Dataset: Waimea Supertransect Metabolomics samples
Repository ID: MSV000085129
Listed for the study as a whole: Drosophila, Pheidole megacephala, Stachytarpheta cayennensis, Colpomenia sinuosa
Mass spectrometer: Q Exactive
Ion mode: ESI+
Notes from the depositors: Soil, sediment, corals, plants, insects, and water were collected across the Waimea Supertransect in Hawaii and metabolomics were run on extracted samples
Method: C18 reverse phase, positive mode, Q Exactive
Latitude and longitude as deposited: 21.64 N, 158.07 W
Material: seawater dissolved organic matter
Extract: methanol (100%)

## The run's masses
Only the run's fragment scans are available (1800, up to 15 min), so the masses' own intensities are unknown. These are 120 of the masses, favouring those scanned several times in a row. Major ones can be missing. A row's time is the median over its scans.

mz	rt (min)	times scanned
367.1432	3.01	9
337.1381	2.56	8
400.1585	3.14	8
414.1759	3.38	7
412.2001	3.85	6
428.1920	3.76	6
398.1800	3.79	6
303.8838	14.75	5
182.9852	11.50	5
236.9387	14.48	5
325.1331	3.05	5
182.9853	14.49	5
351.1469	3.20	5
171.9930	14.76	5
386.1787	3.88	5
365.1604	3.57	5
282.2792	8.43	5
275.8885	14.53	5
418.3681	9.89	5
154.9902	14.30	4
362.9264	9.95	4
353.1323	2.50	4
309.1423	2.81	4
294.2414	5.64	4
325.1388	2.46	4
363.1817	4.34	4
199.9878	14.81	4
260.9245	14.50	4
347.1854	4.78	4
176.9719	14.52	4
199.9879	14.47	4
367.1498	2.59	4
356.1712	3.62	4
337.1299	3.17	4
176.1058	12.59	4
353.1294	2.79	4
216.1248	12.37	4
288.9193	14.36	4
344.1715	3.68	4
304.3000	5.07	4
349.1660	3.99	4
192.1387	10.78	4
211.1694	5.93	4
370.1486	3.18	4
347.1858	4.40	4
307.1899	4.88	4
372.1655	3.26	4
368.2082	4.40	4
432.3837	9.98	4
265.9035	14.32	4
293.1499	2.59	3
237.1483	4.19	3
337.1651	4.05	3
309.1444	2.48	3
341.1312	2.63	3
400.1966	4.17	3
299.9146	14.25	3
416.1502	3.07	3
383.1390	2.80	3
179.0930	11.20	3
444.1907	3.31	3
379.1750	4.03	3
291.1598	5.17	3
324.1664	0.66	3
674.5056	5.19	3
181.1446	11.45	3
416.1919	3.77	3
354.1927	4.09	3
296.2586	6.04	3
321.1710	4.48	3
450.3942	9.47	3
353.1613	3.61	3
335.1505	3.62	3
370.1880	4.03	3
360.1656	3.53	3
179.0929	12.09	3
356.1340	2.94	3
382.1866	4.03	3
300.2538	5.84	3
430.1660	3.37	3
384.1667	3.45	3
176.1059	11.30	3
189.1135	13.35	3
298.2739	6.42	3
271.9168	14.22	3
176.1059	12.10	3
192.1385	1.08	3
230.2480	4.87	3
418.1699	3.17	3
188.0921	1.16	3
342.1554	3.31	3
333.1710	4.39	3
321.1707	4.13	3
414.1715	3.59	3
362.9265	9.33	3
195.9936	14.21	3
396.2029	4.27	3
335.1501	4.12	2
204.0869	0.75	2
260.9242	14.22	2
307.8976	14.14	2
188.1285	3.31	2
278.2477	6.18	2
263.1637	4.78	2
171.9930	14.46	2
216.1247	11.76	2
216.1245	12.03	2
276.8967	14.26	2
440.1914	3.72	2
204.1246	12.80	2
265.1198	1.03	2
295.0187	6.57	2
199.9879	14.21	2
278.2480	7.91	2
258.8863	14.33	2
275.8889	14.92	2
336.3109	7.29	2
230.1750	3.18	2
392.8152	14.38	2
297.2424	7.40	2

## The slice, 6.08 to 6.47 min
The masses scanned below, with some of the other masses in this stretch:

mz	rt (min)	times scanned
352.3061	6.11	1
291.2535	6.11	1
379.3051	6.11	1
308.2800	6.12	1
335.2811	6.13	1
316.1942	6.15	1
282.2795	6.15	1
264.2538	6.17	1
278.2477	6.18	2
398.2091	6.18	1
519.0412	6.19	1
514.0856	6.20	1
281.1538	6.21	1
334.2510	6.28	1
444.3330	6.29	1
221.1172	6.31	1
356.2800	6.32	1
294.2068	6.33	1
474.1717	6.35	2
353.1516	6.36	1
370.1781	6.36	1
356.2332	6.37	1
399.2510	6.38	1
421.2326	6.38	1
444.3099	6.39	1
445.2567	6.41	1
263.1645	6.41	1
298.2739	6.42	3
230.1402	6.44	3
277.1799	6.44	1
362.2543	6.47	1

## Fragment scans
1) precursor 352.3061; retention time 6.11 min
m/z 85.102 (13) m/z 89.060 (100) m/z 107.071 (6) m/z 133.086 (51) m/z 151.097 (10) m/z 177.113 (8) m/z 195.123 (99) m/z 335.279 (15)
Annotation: C18H42NO5+; most likely C18H38O5 as [M+NH4]+. No structure assigned. Likely class: Organooxygen compounds.
Annotated peaks: 335.279 C18H39O5+ (loss of NH3) | 195.123 C8H19O5+ (loss of C10H23N) | 151.097 C6H15O4+ | 107.071 C4H11O3+ | 85.102 C6H13+
Ranked candidates for C18H38O5 [M+NH4]+: 2-[2-[2-(2-decoxyethoxy)ethoxy]ethoxy]ethanol, CCCCCCCCCCOCCOCCOCCOCCO: 0.37 | 2-[2-[2-[2-(8-methylnonoxy)ethoxy]ethoxy]ethoxy]ethanol, CC(C)CCCCCCCOCCOCCOCCOCCO: 0.05 | something else: 0.58

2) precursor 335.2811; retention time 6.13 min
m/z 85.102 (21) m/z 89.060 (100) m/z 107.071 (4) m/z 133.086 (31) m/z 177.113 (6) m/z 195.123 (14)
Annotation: Appears at about the same time as scan 1, and the two masses fit one molecule, C18H38O5, as [M+NH4]+ there and [M+H]+ here. The ion is then C18H39O5+.
Annotated peaks: 195.123 C8H19O5+ (loss of C10H20) | 107.071 C4H11O3+ | 85.102 C6H13+

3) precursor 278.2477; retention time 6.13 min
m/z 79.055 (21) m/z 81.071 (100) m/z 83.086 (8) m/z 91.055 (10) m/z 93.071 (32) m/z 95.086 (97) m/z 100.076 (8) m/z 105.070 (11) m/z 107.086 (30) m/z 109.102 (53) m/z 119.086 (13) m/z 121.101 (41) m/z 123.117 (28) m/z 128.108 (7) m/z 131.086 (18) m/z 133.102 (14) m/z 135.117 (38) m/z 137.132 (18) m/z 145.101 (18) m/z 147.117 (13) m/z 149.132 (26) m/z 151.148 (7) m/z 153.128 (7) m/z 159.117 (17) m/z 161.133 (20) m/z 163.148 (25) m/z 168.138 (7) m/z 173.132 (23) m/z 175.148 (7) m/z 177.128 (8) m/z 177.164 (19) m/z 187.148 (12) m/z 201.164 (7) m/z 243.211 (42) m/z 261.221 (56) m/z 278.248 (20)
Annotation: Composition C18H32NO+; not identified further.
Annotated peaks: 278.248 C18H32NO+ precursor | 261.221 C18H29O+ (loss of NH3) | 243.211 C18H27+ (loss of H2O + NH3) | 201.164 C15H21+ | 177.164 C13H21+ (loss of C5H11NO) | 177.128 C12H17O+ (loss of C6H15N) | 175.148 C13H19+ (loss of C5H13NO) | 163.148 C12H19+ (loss of C6H13NO) | 161.133 C12H17+ (loss of C6H15NO) | 153.128 C10H17O+ (loss of C8H15N) | 151.148 C11H19+ (loss of C7H13NO) | 149.132 C11H17+ (loss of C7H15NO) | 147.117 C11H15+ (loss of C7H17NO) | 145.101 C11H13+ | 137.132 C10H17+ (loss of C8H15NO) | 135.117 C10H15+ (loss of C8H17NO) | 133.102 C10H13+ (loss of C8H19NO) | 131.086 C10H11+ | 128.108 C7H14NO+ (loss of C11H18) | 123.117 C9H15+ (loss of C9H17NO) | 121.101 C9H13+ (loss of C9H19NO) | 119.086 C9H11+ (loss of C9H21NO) | 109.102 C8H13+ (loss of C10H19NO) | 107.086 C8H11+ (loss of C10H21NO) | 105.070 C8H9+ (loss of C10H23NO) | 100.076 C5H10NO+ (loss of C13H22) | 95.086 C7H11+ (loss of C11H21NO) | 93.071 C7H9+ (loss of C11H23NO) | 91.055 C7H7+ (loss of C11H25NO) | 83.086 C6H11+ (loss of C12H21NO) | 81.071 C6H9+ (loss of C12H23NO) | 79.055 C6H7+ (loss of C12H25NO)

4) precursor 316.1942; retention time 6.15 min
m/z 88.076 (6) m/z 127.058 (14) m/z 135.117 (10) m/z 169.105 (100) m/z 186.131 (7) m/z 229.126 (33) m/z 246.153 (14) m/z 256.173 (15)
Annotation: C16H30NO3S+; most likely C16H29NO3S as [M+H]+. No structure assigned. Likely class: Carboxylic acids and derivatives.
Annotated peaks: 256.173 C14H26NOS+ (loss of C2H4O2) | 246.153 C12H24NO2S+ (loss of C4H6O) | 229.126 C12H21O2S+ (loss of C4H9NO) | 186.131 C10H20NS+ (loss of C6H10O3) | 169.105 C10H17S+ (loss of C6H13NO3) | 135.117 C10H15+ (loss of C6H15NO3S) | 127.058 C7H11S+ (loss of C9H19NO3) | 88.076 C4H10NO+

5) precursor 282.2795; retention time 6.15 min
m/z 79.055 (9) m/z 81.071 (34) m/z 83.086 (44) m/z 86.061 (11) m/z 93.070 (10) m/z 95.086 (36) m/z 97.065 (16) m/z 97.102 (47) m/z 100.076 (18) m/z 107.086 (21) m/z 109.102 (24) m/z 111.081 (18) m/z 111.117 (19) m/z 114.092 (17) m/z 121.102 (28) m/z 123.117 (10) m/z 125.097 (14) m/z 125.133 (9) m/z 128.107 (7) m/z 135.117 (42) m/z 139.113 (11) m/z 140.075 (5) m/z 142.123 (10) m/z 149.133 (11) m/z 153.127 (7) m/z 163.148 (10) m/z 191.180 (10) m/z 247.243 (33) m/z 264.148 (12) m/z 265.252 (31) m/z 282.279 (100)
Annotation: Tentatively the lipid FA 18:1 amide (C18H35NO, [M+H]+).
Annotated peaks: 282.279 C18H36NO+ precursor | 265.252 C18H33O+ (loss of NH3) | 247.243 C18H31+ (loss of H2O + NH3) | 153.127 C10H17O+ (loss of C8H19N) | 149.133 C11H17+ | 142.123 C8H16NO+ (loss of C10H20) | 139.113 C9H15O+ (loss of C9H21N) | 135.117 C10H15+ | 128.107 C7H14NO+ (loss of C11H22) | 125.133 C9H17+ (loss of C9H19NO) | 125.097 C8H13O+ (loss of C10H23N) | 123.117 C9H15+ (loss of C9H21NO) | 121.102 C9H13+ | 114.092 C6H12NO+ (loss of C12H24) | 111.117 C8H15+ (loss of C10H21NO) | 111.081 C7H11O+ (loss of C11H25N) | 109.102 C8H13+ (loss of C10H23NO) | 107.086 C8H11+ | 100.076 C5H10NO+ (loss of C13H26) | 97.102 C7H13+ (loss of C11H23NO) | 97.065 C6H9O+ (loss of C12H27N) | 95.086 C7H11+ (loss of C11H25NO) | 93.070 C7H9+ | 86.061 C4H8NO+ (loss of C14H28) | 83.086 C6H11+ (loss of C12H25NO) | 81.071 C6H9+ | 79.055 C6H7+

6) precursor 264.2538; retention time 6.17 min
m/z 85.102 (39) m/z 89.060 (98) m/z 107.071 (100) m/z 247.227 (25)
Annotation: C14H34NO3+; most likely C14H30O3 as [M+NH4]+. No structure assigned. Likely class: Organooxygen compounds.
Annotated peaks: 247.227 C14H31O3+ (loss of NH3) | 107.071 C4H11O3+ (loss of C10H23N) | 85.102 C6H13+
Ranked candidates for C14H30O3 [M+NH4]+: 2-(2-decoxyethoxy)ethanol, CCCCCCCCCCOCCOCCO: 0.30 | 2-[2-(8-methylnonoxy)ethoxy]ethanol, CC(C)CCCCCCCOCCOCCO: 0.07 | something else: 0.63

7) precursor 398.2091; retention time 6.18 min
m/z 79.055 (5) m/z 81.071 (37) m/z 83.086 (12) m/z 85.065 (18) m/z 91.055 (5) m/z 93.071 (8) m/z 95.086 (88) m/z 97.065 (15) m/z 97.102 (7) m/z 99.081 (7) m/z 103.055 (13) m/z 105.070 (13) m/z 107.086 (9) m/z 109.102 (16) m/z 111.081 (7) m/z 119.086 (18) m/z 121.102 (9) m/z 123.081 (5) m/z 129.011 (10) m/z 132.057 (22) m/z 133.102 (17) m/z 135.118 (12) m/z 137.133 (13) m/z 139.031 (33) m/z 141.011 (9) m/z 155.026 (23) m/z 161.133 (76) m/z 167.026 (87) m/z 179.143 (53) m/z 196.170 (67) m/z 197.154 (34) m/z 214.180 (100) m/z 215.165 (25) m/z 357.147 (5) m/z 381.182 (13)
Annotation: Mass differences fit NH3 to 381.182. Fragments with one fitting formula: 161.133 C12H17+, 137.133 C10H17+, 135.118 C10H15+, 133.102 C10H13+, 121.102 C9H13+, 119.086 C9H11+, 111.081 C7H11O+, 109.102 C8H13+, 107.086 C8H11+, 105.070 C8H9+, 103.055 C8H7+, 99.081 C6H11O+, 97.102 C7H13+, 95.086 C7H11+, 93.071 C7H9+, 85.065 C5H9O+, 83.086 C6H11+, 81.071 C6H9+, 79.055 C6H7+. Ranked ion formulas (unconfirmed): C20H33NO5P+, score 0.11.

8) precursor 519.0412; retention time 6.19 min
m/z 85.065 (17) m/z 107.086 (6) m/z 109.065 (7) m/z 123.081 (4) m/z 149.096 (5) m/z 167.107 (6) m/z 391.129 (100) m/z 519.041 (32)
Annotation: Fragments with one fitting formula: 107.086 C8H11+, 85.065 C5H9O+.

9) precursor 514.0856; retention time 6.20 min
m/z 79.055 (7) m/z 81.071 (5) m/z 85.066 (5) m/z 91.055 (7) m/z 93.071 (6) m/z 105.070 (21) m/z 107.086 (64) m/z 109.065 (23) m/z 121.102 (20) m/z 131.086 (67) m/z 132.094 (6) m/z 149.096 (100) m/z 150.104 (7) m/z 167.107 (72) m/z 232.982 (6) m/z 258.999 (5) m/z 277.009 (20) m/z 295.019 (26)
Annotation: Fragments with one fitting formula: 131.086 C10H11+, 121.102 C9H13+, 107.086 C8H11+, 105.070 C8H9+, 93.071 C7H9+, 91.055 C7H7+, 85.066 C5H9O+, 79.055 C6H7+. Ranked ion formulas (unconfirmed): C20H20NO15+, score 0.28.

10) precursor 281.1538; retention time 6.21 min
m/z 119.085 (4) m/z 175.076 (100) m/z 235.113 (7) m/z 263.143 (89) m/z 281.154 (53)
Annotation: C19H21O2+; most likely C19H20O2 as [M+H]+. No structure assigned.
Annotated peaks: 281.154 C19H21O2+ precursor | 263.143 C19H19O+ (loss of H2O) | 235.113 C17H15O+ (loss of C2H6O) | 175.076 C11H11O2+ (loss of C8H10) | 119.085 C9H11+ (loss of C10H10O2)

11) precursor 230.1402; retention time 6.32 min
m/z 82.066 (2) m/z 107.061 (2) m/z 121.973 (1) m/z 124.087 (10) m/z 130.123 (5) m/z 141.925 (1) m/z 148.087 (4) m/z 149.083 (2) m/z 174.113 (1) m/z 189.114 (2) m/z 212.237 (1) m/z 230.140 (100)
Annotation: Ion formula probably C12H16N5+. This ion alone may not settle the call.
Annotated peaks: 230.140 C12H16N5+ precursor | 189.114 C10H13N4+ (loss of C2H3N) | 149.083 C7H9N4+ (loss of C5H7N) | 148.087 C8H10N3+ (loss of C4H6N2) | 124.087 C6H10N3+ (loss of C6H6N2) | 107.061 C6H7N2+ (loss of C6H9N3) | 82.066 C5H8N+ (loss of C7H8N4)

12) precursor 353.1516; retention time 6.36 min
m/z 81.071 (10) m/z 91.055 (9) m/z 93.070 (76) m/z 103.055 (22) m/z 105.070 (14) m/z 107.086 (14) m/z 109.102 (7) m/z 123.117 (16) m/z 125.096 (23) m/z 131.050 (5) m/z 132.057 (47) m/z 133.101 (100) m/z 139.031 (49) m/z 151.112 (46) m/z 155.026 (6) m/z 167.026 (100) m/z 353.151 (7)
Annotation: Ranked ion formulas (unconfirmed): C18H26O5P+, score 0.80; C19H26ClO4+, score 0.09. Top candidate: [M+H]+ of C18H25O5P. Assuming C18H26O5P+: fragments: 151.112 C10H15O+, 133.101 C10H13+, 131.050 C9H7O+, 125.096 C8H13O+, 123.117 C9H15+, 109.102 C8H13+, 107.086 C8H11+, 105.070 C8H9+, 103.055 C8H7+, 93.070 C7H9+, 91.055 C7H7+, 81.071 C6H9+.

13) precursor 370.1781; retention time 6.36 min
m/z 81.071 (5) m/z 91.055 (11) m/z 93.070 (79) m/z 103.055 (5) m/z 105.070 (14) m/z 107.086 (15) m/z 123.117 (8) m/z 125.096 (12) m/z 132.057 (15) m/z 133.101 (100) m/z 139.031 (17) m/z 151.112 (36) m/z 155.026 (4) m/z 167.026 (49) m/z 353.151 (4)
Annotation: Ranked ion formulas (unconfirmed): C18H29NO5P+, score 0.70; C19H29ClNO4+, score 0.09. Assuming C18H29NO5P+: fragment formulas: 353.151 C18H26O5P+, 151.112 C10H15O+, 133.101 C10H13+, 125.096 C8H13O+, 123.117 C9H15+, 107.086 C8H11+, 105.070 C8H9+, 103.055 C8H7+, 93.070 C7H9+, 91.055 C7H7+, 81.071 C6H9+.

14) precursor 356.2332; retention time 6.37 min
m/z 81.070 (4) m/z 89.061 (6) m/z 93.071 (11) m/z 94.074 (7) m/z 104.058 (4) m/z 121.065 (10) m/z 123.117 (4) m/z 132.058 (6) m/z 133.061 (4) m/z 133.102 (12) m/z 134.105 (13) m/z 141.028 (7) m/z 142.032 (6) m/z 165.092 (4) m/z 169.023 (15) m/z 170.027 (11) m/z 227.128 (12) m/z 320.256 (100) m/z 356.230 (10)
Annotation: Mass differences fit HCl to 320.256. Fragments with one fitting formula: 133.102 C10H13+, 93.071 C7H9+, 89.061 C4H9O2+.

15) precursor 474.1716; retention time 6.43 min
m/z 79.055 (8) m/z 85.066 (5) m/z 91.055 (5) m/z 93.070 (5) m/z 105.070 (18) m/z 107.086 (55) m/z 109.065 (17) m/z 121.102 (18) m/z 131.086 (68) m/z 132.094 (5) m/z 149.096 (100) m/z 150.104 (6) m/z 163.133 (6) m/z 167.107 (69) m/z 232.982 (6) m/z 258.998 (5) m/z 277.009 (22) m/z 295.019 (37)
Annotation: Fragments with one fitting formula: 163.133 C8H19O3+, 131.086 C10H11+, 121.102 C9H13+, 107.086 C8H11+, 105.070 C8H9+, 91.055 C7H7+, 79.055 C6H7+.

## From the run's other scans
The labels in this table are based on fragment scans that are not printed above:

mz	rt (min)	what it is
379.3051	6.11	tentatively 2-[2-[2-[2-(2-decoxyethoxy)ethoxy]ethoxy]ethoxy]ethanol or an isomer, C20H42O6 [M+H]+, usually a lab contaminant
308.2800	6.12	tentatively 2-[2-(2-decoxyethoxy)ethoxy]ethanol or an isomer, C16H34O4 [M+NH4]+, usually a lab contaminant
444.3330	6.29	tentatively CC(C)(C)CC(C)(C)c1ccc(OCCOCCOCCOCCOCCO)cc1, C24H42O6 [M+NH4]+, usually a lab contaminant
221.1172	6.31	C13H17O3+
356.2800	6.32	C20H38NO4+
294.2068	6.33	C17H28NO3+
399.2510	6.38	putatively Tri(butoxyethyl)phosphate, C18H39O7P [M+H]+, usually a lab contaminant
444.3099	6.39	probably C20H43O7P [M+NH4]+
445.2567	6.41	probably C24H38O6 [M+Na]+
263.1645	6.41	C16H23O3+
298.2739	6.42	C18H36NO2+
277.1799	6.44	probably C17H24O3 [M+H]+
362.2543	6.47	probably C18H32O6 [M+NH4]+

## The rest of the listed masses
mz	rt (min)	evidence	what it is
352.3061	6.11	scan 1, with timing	probably [M+NH4]+ of the molecule that gives 335.2811 (C18H38O5)
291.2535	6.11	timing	probably [M+H]+ of the molecule that gives 308.2800 (tentatively 2-[2-(2-decoxyethoxy)ethoxy]ethanol or an isomer), usually a lab contaminant
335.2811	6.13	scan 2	probably C18H38O5 [M+H]+
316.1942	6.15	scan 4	probably C16H29NO3S [M+H]+
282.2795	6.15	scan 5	tentatively FA 18:1 amide, C18H35NO [M+H]+, usually a lab contaminant
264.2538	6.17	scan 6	probably C14H30O3 [M+NH4]+, in a PEG-type series, so probably a contaminant
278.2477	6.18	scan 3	C18H32NO+
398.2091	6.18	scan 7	no label
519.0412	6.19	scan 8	no label
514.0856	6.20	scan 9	no label
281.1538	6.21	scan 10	probably C19H20O2 [M+H]+
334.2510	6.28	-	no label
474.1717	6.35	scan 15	no label
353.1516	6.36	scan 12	no label
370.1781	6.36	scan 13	no label
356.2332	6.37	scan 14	no label
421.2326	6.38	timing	probably [M+Na]+ of the molecule that gives 399.2510 (putatively Tri(butoxyethyl)phosphate), usually a lab contaminant
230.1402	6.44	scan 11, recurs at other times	tentatively C12H16N5+ (perhaps background, or a peak's tail)

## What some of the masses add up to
- At 6.12 min, 2 masses probably come from one molecule, tentatively 2-[2-(2-decoxyethoxy)ethoxy]ethanol or an isomer (C16H34O4), usually a lab contaminant: 308.2800 [M+NH4]+ and 291.2535 [M+H]+.
- At 6.13 min, 2 masses probably come from one molecule, C18H38O5: 335.2811 [M+H]+ and 352.3061 [M+NH4]+.
- At 6.38 min, 2 masses probably come from one molecule, putatively Tri(butoxyethyl)phosphate (C18H39O7P), usually a lab contaminant: 399.2510 [M+H]+ and 421.2326 [M+Na]+.